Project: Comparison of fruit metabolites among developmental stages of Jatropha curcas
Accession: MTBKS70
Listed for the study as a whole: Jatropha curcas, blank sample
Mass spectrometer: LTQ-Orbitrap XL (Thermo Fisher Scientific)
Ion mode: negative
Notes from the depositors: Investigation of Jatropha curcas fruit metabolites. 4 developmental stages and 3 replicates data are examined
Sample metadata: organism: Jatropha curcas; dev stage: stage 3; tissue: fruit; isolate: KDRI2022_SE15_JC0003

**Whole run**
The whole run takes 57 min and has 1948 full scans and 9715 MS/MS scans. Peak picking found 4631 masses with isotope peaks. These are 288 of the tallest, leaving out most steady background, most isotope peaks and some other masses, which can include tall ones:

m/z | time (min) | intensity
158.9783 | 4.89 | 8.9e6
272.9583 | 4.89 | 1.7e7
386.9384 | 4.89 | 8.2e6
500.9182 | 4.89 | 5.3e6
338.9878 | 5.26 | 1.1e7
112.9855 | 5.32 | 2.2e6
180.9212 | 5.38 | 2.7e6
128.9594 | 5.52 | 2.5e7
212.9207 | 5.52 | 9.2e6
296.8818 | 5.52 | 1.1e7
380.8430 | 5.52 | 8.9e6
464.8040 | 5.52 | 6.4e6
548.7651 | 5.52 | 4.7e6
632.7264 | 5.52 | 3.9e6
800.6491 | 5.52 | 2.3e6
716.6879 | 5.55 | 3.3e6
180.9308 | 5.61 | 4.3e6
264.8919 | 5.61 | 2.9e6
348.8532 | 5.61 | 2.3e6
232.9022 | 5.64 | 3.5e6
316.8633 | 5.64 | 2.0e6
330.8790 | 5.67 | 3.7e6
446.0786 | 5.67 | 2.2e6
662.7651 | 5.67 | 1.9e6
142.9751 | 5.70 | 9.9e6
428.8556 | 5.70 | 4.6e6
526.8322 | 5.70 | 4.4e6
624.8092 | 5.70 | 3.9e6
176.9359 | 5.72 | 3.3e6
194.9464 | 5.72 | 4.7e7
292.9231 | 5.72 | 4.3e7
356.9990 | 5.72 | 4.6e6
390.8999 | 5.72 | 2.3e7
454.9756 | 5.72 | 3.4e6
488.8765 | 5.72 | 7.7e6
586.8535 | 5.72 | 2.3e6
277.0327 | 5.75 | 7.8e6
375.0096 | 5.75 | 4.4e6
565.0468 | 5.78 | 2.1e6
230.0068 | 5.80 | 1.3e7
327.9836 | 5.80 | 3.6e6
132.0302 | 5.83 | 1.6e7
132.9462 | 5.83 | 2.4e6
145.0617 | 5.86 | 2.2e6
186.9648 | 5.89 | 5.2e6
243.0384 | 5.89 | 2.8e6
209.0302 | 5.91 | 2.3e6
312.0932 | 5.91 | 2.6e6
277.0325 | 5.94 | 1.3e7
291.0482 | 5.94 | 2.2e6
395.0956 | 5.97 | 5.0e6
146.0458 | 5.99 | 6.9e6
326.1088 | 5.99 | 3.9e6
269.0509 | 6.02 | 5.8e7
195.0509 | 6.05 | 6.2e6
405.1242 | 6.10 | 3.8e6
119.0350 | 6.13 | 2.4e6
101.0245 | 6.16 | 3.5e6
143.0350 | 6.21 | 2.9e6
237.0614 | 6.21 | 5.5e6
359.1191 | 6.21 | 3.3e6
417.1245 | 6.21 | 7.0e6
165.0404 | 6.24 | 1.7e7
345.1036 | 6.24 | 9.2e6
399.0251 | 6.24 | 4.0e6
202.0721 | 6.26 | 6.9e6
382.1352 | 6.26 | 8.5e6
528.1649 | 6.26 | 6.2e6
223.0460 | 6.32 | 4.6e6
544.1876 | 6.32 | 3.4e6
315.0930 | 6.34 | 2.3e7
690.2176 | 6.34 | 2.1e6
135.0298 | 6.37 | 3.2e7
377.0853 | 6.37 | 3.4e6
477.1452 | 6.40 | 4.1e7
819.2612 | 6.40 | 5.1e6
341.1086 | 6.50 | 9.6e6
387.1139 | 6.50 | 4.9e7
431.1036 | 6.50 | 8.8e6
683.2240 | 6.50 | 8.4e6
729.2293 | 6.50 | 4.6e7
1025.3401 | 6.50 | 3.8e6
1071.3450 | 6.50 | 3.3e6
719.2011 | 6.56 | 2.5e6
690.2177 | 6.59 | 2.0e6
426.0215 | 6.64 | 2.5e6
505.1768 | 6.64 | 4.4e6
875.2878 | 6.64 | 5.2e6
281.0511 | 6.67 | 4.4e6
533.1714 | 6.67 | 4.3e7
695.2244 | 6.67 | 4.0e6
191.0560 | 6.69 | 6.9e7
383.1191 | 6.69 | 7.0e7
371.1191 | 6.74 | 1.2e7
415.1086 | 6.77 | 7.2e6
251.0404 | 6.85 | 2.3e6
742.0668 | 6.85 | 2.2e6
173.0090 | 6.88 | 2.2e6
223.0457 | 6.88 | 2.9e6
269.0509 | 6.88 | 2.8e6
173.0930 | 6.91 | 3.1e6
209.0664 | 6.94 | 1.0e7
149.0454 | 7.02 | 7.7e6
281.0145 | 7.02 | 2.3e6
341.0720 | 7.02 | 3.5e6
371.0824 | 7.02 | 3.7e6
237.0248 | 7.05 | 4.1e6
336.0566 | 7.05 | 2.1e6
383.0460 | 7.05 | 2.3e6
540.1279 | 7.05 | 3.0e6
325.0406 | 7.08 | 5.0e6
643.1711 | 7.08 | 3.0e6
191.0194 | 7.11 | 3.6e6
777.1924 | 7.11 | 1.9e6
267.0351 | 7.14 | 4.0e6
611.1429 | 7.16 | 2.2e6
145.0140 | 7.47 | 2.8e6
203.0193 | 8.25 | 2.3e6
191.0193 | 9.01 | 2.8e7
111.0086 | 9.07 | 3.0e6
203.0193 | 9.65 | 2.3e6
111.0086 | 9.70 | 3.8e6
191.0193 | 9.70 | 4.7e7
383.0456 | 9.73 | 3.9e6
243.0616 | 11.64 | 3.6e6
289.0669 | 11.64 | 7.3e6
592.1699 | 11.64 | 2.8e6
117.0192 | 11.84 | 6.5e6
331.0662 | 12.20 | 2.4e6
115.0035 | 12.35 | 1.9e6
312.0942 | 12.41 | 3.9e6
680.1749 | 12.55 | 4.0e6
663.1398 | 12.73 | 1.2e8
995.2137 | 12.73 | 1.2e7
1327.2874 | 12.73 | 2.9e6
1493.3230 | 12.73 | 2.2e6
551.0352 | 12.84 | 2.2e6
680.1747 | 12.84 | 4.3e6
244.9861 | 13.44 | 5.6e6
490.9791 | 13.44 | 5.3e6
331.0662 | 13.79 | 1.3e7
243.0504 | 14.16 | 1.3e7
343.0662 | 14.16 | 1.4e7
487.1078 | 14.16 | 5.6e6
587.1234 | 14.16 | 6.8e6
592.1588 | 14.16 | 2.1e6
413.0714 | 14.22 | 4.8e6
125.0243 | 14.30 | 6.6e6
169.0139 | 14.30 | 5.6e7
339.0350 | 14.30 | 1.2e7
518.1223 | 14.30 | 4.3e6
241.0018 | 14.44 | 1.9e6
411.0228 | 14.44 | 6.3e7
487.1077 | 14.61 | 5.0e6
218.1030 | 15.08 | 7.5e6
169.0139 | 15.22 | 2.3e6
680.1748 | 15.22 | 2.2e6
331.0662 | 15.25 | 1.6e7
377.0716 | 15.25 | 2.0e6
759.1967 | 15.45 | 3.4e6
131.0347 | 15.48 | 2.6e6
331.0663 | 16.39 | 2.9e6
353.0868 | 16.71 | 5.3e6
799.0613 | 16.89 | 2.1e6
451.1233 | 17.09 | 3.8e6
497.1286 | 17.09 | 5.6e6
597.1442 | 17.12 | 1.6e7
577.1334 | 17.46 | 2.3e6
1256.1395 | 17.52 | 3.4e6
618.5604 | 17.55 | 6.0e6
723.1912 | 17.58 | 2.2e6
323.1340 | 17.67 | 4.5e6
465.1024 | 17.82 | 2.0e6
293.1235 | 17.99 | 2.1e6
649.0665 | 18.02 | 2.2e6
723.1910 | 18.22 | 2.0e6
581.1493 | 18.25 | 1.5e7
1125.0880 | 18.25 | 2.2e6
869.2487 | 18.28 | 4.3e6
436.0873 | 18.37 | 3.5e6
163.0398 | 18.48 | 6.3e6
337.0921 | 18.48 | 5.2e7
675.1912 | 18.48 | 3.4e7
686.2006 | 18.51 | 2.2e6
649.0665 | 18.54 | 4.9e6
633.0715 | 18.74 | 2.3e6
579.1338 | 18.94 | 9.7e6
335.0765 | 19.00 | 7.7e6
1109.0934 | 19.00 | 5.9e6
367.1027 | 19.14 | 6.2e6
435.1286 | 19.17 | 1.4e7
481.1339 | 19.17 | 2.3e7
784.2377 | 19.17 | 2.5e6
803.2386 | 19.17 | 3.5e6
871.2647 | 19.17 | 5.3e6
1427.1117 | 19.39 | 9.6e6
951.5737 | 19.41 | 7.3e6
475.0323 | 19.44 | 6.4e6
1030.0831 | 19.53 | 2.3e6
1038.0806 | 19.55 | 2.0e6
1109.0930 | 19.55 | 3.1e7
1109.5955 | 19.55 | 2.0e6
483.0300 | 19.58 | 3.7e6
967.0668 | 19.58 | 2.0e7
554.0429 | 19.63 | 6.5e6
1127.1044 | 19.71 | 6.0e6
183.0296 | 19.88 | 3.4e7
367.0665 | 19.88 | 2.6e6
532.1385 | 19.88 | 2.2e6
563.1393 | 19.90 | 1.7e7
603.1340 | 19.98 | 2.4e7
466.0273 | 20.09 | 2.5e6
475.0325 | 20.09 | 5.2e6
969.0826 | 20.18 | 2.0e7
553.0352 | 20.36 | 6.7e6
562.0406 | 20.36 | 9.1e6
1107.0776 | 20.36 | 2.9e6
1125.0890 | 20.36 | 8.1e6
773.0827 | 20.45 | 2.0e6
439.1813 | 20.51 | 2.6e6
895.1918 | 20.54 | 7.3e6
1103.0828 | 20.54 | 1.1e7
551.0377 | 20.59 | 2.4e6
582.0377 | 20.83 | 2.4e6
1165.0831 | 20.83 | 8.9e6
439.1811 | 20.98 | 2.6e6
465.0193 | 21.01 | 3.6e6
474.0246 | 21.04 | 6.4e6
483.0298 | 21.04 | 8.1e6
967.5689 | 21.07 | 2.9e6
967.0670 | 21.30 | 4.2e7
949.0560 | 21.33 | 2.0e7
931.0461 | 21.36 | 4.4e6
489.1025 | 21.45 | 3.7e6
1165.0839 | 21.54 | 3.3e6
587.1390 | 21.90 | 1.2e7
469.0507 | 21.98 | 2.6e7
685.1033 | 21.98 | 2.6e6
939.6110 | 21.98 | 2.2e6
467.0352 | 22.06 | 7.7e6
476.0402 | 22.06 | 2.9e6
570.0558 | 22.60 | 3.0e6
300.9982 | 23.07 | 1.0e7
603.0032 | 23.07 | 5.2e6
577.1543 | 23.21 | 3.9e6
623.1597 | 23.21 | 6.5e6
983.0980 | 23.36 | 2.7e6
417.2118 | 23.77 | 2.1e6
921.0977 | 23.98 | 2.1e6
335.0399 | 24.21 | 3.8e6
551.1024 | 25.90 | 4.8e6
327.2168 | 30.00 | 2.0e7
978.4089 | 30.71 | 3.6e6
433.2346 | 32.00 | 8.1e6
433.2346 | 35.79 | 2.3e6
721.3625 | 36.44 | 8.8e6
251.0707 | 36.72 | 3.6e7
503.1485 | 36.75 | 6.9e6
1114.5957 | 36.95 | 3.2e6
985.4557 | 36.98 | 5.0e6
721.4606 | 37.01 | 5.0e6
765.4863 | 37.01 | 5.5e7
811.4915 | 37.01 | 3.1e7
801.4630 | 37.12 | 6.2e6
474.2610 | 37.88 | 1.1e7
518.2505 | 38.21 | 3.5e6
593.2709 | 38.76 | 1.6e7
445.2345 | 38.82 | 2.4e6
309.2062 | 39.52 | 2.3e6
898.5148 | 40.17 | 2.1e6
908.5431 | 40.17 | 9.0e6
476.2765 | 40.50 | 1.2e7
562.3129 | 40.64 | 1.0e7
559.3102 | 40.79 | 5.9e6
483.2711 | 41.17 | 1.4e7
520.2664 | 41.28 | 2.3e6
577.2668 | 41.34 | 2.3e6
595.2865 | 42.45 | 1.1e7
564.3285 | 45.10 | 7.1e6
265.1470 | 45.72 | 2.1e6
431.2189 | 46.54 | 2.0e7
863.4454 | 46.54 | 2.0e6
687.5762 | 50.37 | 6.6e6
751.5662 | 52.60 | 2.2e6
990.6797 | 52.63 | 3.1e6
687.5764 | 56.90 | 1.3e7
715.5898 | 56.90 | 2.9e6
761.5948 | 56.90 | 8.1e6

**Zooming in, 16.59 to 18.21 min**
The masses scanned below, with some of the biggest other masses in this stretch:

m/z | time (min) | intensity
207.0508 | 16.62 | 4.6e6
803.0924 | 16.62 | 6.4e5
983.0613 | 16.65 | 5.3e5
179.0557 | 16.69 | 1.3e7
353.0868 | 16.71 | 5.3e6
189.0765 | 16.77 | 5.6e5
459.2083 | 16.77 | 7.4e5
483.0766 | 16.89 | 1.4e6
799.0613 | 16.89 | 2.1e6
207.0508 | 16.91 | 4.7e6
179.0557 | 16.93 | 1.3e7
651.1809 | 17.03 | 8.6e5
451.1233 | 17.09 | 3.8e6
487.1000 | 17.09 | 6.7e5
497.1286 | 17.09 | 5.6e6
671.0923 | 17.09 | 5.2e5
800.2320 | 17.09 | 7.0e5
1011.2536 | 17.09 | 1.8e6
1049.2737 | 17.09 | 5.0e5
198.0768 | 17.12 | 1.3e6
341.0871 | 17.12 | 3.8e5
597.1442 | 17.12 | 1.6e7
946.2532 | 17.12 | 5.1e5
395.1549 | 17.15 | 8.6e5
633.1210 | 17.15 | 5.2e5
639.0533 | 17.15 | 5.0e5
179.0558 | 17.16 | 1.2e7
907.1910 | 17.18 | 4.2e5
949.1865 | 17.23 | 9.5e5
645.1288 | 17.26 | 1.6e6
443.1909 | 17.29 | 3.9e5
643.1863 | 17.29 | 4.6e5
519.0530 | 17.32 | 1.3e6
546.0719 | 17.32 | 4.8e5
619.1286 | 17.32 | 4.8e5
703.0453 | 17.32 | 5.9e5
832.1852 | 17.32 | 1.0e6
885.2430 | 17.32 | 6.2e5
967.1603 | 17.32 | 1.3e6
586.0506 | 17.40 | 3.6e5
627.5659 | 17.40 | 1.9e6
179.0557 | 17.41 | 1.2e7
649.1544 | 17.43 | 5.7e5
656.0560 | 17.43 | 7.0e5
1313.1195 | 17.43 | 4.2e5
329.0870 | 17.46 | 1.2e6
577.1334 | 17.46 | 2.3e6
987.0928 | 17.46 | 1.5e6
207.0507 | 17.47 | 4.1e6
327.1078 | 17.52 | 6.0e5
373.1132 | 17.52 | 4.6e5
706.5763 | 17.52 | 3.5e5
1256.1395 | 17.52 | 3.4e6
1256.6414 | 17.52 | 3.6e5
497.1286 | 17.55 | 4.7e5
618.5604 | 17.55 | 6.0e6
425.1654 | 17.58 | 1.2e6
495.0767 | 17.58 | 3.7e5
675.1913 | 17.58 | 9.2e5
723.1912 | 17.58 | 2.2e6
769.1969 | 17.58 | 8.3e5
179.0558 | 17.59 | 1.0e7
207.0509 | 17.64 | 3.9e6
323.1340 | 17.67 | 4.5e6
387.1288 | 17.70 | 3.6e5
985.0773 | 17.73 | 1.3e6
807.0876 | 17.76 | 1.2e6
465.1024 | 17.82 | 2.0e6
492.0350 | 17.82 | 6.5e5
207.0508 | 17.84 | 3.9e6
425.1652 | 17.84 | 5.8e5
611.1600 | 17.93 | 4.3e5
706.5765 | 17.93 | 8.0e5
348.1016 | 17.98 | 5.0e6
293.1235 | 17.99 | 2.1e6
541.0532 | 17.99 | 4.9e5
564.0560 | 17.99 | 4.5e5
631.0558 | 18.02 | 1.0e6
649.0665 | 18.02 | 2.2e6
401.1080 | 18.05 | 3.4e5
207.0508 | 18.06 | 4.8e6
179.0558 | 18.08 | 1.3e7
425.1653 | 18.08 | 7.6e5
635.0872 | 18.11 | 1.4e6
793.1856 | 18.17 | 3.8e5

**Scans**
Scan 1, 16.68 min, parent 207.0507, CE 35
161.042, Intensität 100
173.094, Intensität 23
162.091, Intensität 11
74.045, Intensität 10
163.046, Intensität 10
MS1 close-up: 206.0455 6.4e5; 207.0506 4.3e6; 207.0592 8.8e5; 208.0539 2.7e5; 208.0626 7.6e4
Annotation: Tentative composition C7H11O7-.

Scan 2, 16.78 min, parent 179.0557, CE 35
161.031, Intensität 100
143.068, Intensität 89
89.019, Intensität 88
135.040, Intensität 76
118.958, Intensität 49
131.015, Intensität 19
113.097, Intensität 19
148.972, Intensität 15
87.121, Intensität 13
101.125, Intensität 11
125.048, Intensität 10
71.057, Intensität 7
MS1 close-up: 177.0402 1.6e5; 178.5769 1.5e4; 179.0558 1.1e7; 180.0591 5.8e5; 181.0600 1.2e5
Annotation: Tentative composition C6H11O6-. Another ion of the same compound would help confirm this. Some main peaks are unassigned, so the spectrum may be mixed.

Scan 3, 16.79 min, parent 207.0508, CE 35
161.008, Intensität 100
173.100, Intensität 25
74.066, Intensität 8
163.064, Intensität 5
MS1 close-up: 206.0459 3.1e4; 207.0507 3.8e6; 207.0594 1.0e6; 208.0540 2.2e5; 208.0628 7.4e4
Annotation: Tentative composition C7H11O7-. Another ion of the same compound would help confirm this.

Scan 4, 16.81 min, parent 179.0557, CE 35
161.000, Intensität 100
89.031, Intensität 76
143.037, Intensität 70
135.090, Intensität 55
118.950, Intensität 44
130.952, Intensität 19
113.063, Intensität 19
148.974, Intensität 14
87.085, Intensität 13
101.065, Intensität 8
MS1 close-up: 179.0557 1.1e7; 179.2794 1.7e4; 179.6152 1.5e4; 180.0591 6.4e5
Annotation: Tentative composition C6H11O6-. Another ion of the same compound would help confirm this. Some main peaks are unassigned, so the spectrum may be mixed.

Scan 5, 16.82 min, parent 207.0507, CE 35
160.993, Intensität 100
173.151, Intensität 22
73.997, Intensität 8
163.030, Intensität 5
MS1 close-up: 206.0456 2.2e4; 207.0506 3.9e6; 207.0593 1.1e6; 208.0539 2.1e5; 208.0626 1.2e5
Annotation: Tentative composition C7H11O7-. Another ion of the same compound would help confirm this. Some main peaks are unassigned, so the spectrum may be mixed.

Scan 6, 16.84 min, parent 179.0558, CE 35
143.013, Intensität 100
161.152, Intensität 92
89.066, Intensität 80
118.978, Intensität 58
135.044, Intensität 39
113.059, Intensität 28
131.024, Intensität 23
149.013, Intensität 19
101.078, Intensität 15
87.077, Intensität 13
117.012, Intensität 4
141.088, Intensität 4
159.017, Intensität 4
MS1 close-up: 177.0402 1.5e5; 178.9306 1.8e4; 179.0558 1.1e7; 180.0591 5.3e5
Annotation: Tentative composition C6H11O6-. Another ion of the same compound would help confirm this. Some main peaks are unassigned, so the spectrum may be mixed.

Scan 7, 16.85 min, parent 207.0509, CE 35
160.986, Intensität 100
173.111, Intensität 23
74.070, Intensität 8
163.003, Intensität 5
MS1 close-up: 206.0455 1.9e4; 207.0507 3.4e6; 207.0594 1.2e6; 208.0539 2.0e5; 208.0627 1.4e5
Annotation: Tentative composition C7H11O7-. Another ion of the same compound would help confirm this. Some main peaks are unassigned, so the spectrum may be mixed.

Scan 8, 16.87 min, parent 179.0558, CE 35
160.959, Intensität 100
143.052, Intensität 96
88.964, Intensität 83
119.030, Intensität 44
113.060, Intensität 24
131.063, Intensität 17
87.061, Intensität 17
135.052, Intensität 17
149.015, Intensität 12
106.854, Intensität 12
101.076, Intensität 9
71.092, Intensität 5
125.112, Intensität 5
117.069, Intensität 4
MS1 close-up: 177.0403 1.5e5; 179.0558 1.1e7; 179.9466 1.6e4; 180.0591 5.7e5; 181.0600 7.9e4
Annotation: Tentative composition C6H11O6-. Another ion of the same compound would help confirm this. Some main peaks are unassigned, so the spectrum may be mixed.

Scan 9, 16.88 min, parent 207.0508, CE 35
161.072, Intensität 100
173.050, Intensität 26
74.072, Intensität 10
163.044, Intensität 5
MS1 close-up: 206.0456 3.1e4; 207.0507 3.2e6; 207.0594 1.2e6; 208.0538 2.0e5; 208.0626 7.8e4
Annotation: Tentative composition C7H11O7-. Another ion of the same compound would help confirm this. Some main peaks are unassigned, so the spectrum may be mixed.

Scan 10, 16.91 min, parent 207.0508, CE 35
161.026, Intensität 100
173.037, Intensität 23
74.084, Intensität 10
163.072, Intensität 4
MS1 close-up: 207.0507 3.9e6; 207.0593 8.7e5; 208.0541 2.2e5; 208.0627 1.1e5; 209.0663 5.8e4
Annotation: Tentative composition C7H11O7-. Another ion of the same compound would help confirm this. Some main peaks are unassigned, so the spectrum may be mixed.

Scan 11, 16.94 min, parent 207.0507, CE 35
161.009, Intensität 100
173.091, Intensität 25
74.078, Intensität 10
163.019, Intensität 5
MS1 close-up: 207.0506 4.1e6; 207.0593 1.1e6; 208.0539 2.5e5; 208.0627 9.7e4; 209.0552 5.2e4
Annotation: Tentative composition C7H11O7-. Another ion of the same compound would help confirm this.

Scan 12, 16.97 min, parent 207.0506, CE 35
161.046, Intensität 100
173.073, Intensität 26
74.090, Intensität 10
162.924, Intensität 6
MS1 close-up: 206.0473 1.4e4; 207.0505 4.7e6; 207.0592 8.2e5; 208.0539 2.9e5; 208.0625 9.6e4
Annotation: Tentative composition C7H11O7-.

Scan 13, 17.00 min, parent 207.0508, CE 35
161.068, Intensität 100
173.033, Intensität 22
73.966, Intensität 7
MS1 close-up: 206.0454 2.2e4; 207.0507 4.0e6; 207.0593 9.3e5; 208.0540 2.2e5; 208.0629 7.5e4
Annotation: Tentative composition C7H11O7-. Another ion of the same compound would help confirm this. Some main peaks are unassigned, so the spectrum may be mixed.

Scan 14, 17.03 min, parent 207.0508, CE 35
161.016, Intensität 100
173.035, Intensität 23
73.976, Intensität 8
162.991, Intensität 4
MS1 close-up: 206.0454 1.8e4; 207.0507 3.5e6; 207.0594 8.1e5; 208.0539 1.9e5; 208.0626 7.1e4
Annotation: Tentative composition C7H11O7-. Another ion of the same compound would help confirm this. Some main peaks are unassigned, so the spectrum may be mixed.

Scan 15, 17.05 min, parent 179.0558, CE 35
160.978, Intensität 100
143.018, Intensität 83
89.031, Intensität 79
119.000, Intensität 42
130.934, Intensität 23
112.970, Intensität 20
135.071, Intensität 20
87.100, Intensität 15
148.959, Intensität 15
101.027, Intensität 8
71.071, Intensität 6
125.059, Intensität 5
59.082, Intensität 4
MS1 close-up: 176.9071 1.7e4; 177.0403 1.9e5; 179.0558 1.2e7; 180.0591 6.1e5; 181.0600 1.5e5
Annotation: Tentative composition C6H11O6-. Another ion of the same compound would help confirm this. Some main peaks are unassigned, so the spectrum may be mixed.

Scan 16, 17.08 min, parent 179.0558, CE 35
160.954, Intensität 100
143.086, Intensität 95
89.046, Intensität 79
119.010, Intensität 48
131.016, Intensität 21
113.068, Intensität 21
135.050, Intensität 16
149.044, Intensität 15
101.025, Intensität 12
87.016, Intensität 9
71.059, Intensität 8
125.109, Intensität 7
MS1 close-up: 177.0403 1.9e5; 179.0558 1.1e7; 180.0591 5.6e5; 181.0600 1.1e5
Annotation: Tentative composition C6H11O6-. Another ion of the same compound would help confirm this. Some main peaks are unassigned, so the spectrum may be mixed.

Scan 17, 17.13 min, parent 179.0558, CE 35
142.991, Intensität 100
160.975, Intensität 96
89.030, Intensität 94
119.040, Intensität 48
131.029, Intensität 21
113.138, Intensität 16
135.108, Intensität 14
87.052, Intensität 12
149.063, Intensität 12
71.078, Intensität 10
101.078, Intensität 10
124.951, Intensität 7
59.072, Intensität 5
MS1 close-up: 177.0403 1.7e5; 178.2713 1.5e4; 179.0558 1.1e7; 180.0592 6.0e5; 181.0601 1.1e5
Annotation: Tentative composition C6H11O6-. Another ion of the same compound would help confirm this. Some main peaks are unassigned, so the spectrum may be mixed.

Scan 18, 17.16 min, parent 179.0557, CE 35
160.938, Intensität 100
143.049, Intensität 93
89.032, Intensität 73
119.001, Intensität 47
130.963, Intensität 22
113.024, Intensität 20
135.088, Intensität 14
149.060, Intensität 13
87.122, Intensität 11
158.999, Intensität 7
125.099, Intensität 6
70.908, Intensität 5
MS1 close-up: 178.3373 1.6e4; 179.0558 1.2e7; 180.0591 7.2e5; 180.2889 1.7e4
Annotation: Tentative composition C6H11O6-. Another ion of the same compound would help confirm this. Some main peaks are unassigned, so the spectrum may be mixed.

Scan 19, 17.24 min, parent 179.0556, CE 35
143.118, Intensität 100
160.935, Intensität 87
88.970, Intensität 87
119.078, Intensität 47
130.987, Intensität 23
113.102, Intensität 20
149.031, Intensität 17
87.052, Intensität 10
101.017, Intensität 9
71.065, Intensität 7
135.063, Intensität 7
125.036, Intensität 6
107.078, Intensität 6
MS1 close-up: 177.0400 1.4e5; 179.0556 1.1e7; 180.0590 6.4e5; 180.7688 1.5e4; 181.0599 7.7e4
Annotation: Tentative composition C6H11O6-. Another ion of the same compound would help confirm this. Some main peaks are unassigned, so the spectrum may be mixed.

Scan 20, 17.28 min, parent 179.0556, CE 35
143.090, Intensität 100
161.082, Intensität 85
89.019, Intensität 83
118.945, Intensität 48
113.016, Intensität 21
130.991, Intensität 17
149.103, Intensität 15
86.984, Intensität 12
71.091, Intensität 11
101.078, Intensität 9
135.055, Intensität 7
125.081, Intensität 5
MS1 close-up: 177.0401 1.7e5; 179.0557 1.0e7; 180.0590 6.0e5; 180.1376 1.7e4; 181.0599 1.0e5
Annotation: Tentative composition C6H11O6-. Another ion of the same compound would help confirm this. Some main peaks are unassigned, so the spectrum may be mixed.

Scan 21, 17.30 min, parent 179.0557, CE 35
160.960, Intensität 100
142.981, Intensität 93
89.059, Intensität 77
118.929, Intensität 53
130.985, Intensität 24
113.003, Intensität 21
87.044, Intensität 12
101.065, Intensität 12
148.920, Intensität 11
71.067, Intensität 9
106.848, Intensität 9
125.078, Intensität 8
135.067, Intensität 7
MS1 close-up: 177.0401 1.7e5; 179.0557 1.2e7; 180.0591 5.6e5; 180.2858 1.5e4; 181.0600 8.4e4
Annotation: Tentative composition C6H11O6-. Another ion of the same compound would help confirm this. Some main peaks are unassigned, so the spectrum may be mixed.

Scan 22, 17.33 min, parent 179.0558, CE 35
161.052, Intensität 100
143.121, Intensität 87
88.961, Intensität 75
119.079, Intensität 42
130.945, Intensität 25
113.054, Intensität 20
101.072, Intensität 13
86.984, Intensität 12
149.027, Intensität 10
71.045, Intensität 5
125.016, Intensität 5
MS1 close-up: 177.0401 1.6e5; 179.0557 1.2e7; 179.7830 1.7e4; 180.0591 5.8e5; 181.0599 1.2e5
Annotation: Tentative composition C6H11O6-. Another ion of the same compound would help confirm this. Some main peaks are unassigned, so the spectrum may be mixed.

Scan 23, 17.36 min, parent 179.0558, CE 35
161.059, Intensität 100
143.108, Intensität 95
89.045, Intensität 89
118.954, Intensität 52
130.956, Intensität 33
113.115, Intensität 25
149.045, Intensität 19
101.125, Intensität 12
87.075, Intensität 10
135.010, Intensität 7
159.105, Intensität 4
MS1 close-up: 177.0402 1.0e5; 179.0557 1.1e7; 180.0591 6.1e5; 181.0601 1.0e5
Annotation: Tentative composition C6H11O6-. Another ion of the same compound would help confirm this. Some main peaks are unassigned, so the spectrum may be mixed.

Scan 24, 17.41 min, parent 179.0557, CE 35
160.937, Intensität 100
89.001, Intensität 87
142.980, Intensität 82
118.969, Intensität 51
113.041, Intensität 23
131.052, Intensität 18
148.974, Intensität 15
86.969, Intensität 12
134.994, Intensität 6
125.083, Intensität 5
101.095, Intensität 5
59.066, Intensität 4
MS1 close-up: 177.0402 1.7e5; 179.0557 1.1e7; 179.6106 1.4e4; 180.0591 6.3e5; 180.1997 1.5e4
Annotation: Tentative composition C6H11O6-. Another ion of the same compound would help confirm this. Some main peaks are unassigned, so the spectrum may be mixed.

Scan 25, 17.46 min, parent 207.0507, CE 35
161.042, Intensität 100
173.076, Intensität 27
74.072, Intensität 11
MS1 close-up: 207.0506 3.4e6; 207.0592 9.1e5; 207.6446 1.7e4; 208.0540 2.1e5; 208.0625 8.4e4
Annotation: Tentative composition C7H11O7-. Another ion of the same compound would help confirm this.

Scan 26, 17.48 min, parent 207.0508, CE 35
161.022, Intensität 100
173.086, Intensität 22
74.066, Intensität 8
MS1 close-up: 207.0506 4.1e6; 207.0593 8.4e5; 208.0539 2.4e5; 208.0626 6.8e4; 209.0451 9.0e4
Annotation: Tentative composition C7H11O7-. Another ion of the same compound would help confirm this. Some main peaks are unassigned, so the spectrum may be mixed.

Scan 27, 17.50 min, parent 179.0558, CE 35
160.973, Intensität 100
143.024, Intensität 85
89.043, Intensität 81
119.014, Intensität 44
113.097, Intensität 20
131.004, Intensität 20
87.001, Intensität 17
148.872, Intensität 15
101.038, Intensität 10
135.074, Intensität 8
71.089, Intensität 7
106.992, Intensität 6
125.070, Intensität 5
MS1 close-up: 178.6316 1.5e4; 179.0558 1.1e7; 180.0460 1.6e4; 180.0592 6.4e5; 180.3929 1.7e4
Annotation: Tentative composition C6H11O6-. Another ion of the same compound would help confirm this. Some main peaks are unassigned, so the spectrum may be mixed.

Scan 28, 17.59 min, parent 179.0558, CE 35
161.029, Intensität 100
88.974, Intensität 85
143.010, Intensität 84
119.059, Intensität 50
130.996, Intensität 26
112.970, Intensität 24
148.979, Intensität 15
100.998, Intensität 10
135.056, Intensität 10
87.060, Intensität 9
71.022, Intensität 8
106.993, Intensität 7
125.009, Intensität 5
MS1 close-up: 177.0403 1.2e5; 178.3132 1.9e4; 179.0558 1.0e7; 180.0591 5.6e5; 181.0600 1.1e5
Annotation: Tentative composition C6H11O6-. Another ion of the same compound would help confirm this. Some main peaks are unassigned, so the spectrum may be mixed.

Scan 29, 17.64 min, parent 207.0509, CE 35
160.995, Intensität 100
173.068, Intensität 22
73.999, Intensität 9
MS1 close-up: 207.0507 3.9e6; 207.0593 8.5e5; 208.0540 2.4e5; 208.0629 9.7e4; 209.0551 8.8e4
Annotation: Tentative composition C7H11O7-. Another ion of the same compound would help confirm this. Some main peaks are unassigned, so the spectrum may be mixed.

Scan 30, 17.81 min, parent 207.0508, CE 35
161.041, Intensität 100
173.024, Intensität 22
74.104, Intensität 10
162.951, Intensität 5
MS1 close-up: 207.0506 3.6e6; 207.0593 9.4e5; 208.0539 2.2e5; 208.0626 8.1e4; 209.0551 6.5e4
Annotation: Tentative composition C7H11O7-.

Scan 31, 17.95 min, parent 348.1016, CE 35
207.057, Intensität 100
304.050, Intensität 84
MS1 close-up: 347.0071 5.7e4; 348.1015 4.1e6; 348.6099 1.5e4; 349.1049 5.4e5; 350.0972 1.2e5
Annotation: [M-H]- of C16H19N3O4S; a weak lead is Ampicillin, CC1(C)SC2C(NC(=O)C(N)c3ccccc3)C(=O)N2C1C(=O)O or something close to it.
Chance of each structure for C16H19N3O4S [M-H]-:
  Ampicillin, CC1(C)SC2C(NC(=O)C(N)c3ccccc3)C(=O)N2C1C(=O)O, p=0.32
  not listed, p=0.68

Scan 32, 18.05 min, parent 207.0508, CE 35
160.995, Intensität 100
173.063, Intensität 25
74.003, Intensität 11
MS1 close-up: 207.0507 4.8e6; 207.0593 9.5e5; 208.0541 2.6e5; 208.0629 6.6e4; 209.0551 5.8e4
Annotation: Tentative composition C7H11O7-. Another ion of the same compound would help confirm this. Some main peaks are unassigned, so the spectrum may be mixed.

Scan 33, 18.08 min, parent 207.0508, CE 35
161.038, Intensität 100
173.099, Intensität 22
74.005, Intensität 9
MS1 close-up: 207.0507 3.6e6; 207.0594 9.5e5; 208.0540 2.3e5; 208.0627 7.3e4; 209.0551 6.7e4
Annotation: Tentative composition C7H11O7-. Another ion of the same compound would help confirm this. Some main peaks are unassigned, so the spectrum may be mixed.

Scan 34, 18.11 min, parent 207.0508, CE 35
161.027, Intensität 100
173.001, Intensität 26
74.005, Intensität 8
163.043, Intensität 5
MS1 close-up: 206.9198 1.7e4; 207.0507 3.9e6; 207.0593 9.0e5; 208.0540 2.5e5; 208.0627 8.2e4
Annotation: Tentative composition C7H11O7-. Another ion of the same compound would help confirm this. Some main peaks are unassigned, so the spectrum may be mixed.

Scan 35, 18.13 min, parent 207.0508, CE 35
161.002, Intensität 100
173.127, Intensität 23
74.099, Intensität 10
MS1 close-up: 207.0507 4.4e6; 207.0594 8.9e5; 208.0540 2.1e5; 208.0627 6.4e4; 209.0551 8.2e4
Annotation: Tentative composition C7H11O7-. Another ion of the same compound would help confirm this. Some main peaks are unassigned, so the spectrum may be mixed.

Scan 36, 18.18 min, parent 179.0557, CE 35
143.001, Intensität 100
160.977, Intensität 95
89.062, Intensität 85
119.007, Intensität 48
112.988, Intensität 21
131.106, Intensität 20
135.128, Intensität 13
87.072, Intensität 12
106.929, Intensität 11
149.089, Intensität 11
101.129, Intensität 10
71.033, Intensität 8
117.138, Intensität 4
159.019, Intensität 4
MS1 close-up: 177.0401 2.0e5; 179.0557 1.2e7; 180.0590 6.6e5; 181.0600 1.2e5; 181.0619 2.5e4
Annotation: Tentative composition C6H11O6-. Another ion of the same compound would help confirm this. Some main peaks are unassigned, so the spectrum may be mixed.

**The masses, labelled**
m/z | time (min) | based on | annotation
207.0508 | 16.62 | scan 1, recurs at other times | tentatively C7H11O7- (perhaps background, or a peak's tail)
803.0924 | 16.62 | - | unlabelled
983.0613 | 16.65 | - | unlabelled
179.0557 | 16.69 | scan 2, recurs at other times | tentatively C6H11O6- (the spectrum may be mixed) (perhaps background, or a peak's tail)
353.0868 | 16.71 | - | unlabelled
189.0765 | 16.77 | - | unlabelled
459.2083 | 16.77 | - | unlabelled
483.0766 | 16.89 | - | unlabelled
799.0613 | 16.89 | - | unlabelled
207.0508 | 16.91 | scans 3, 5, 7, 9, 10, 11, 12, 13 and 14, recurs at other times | tentatively C7H11O7- (perhaps background, or a peak's tail)
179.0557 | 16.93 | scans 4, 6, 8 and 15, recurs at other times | tentatively C6H11O6- (the spectrum may be mixed) (perhaps background, or a peak's tail)
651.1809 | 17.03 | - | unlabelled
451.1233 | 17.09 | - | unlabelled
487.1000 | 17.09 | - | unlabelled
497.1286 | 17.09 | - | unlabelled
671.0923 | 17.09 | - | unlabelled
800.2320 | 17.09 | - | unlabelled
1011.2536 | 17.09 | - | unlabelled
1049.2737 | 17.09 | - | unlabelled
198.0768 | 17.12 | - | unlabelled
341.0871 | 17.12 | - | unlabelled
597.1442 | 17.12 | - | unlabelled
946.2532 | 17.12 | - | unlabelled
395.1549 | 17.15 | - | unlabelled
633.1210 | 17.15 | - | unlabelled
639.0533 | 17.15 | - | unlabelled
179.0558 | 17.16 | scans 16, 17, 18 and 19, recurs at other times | tentatively C6H11O6- (the spectrum may be mixed) (perhaps background, or a peak's tail)
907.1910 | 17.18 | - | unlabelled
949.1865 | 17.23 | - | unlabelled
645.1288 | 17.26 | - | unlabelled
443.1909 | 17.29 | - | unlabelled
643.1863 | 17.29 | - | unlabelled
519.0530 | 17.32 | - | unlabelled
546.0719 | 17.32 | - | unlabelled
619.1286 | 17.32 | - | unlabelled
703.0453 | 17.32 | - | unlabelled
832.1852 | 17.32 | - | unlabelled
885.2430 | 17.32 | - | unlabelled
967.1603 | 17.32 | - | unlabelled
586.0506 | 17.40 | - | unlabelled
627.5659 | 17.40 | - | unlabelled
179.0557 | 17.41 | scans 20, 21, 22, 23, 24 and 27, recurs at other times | tentatively C6H11O6- (the spectrum may be mixed) (perhaps background, or a peak's tail)
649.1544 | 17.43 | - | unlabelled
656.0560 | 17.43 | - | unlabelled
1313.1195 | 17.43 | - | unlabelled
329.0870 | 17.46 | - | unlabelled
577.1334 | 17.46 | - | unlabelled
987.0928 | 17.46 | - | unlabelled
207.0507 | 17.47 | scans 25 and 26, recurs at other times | tentatively C7H11O7- (perhaps background, or a peak's tail)
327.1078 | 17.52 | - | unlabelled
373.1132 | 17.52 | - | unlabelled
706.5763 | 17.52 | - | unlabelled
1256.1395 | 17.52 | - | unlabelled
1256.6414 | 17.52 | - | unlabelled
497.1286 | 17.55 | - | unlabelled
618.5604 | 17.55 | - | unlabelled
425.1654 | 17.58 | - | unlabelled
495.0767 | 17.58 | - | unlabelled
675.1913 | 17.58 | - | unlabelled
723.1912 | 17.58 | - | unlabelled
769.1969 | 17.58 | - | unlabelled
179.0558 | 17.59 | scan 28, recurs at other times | tentatively C6H11O6- (the spectrum may be mixed) (perhaps background, or a peak's tail)
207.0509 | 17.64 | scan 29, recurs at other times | tentatively C7H11O7- (the spectrum may be mixed) (perhaps background, or a peak's tail)
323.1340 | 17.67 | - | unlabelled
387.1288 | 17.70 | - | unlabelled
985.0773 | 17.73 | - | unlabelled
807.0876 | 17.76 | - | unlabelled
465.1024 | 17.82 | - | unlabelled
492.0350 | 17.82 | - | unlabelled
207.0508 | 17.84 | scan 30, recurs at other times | tentatively C7H11O7- (perhaps background, or a peak's tail)
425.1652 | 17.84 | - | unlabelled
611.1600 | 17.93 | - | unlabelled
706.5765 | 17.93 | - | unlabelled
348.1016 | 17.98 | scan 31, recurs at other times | tentatively Ampicillin or an isomer, C16H19N3O4S [M-H]- (perhaps background, or a peak's tail)
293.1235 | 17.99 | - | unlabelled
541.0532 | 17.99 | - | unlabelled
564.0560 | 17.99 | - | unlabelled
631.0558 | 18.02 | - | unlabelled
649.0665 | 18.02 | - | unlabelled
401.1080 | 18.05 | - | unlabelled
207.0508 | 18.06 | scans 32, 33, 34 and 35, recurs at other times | tentatively C7H11O7- (the spectrum may be mixed) (perhaps background, or a peak's tail)
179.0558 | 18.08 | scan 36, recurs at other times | tentatively C6H11O6- (the spectrum may be mixed) (perhaps background, or a peak's tail)
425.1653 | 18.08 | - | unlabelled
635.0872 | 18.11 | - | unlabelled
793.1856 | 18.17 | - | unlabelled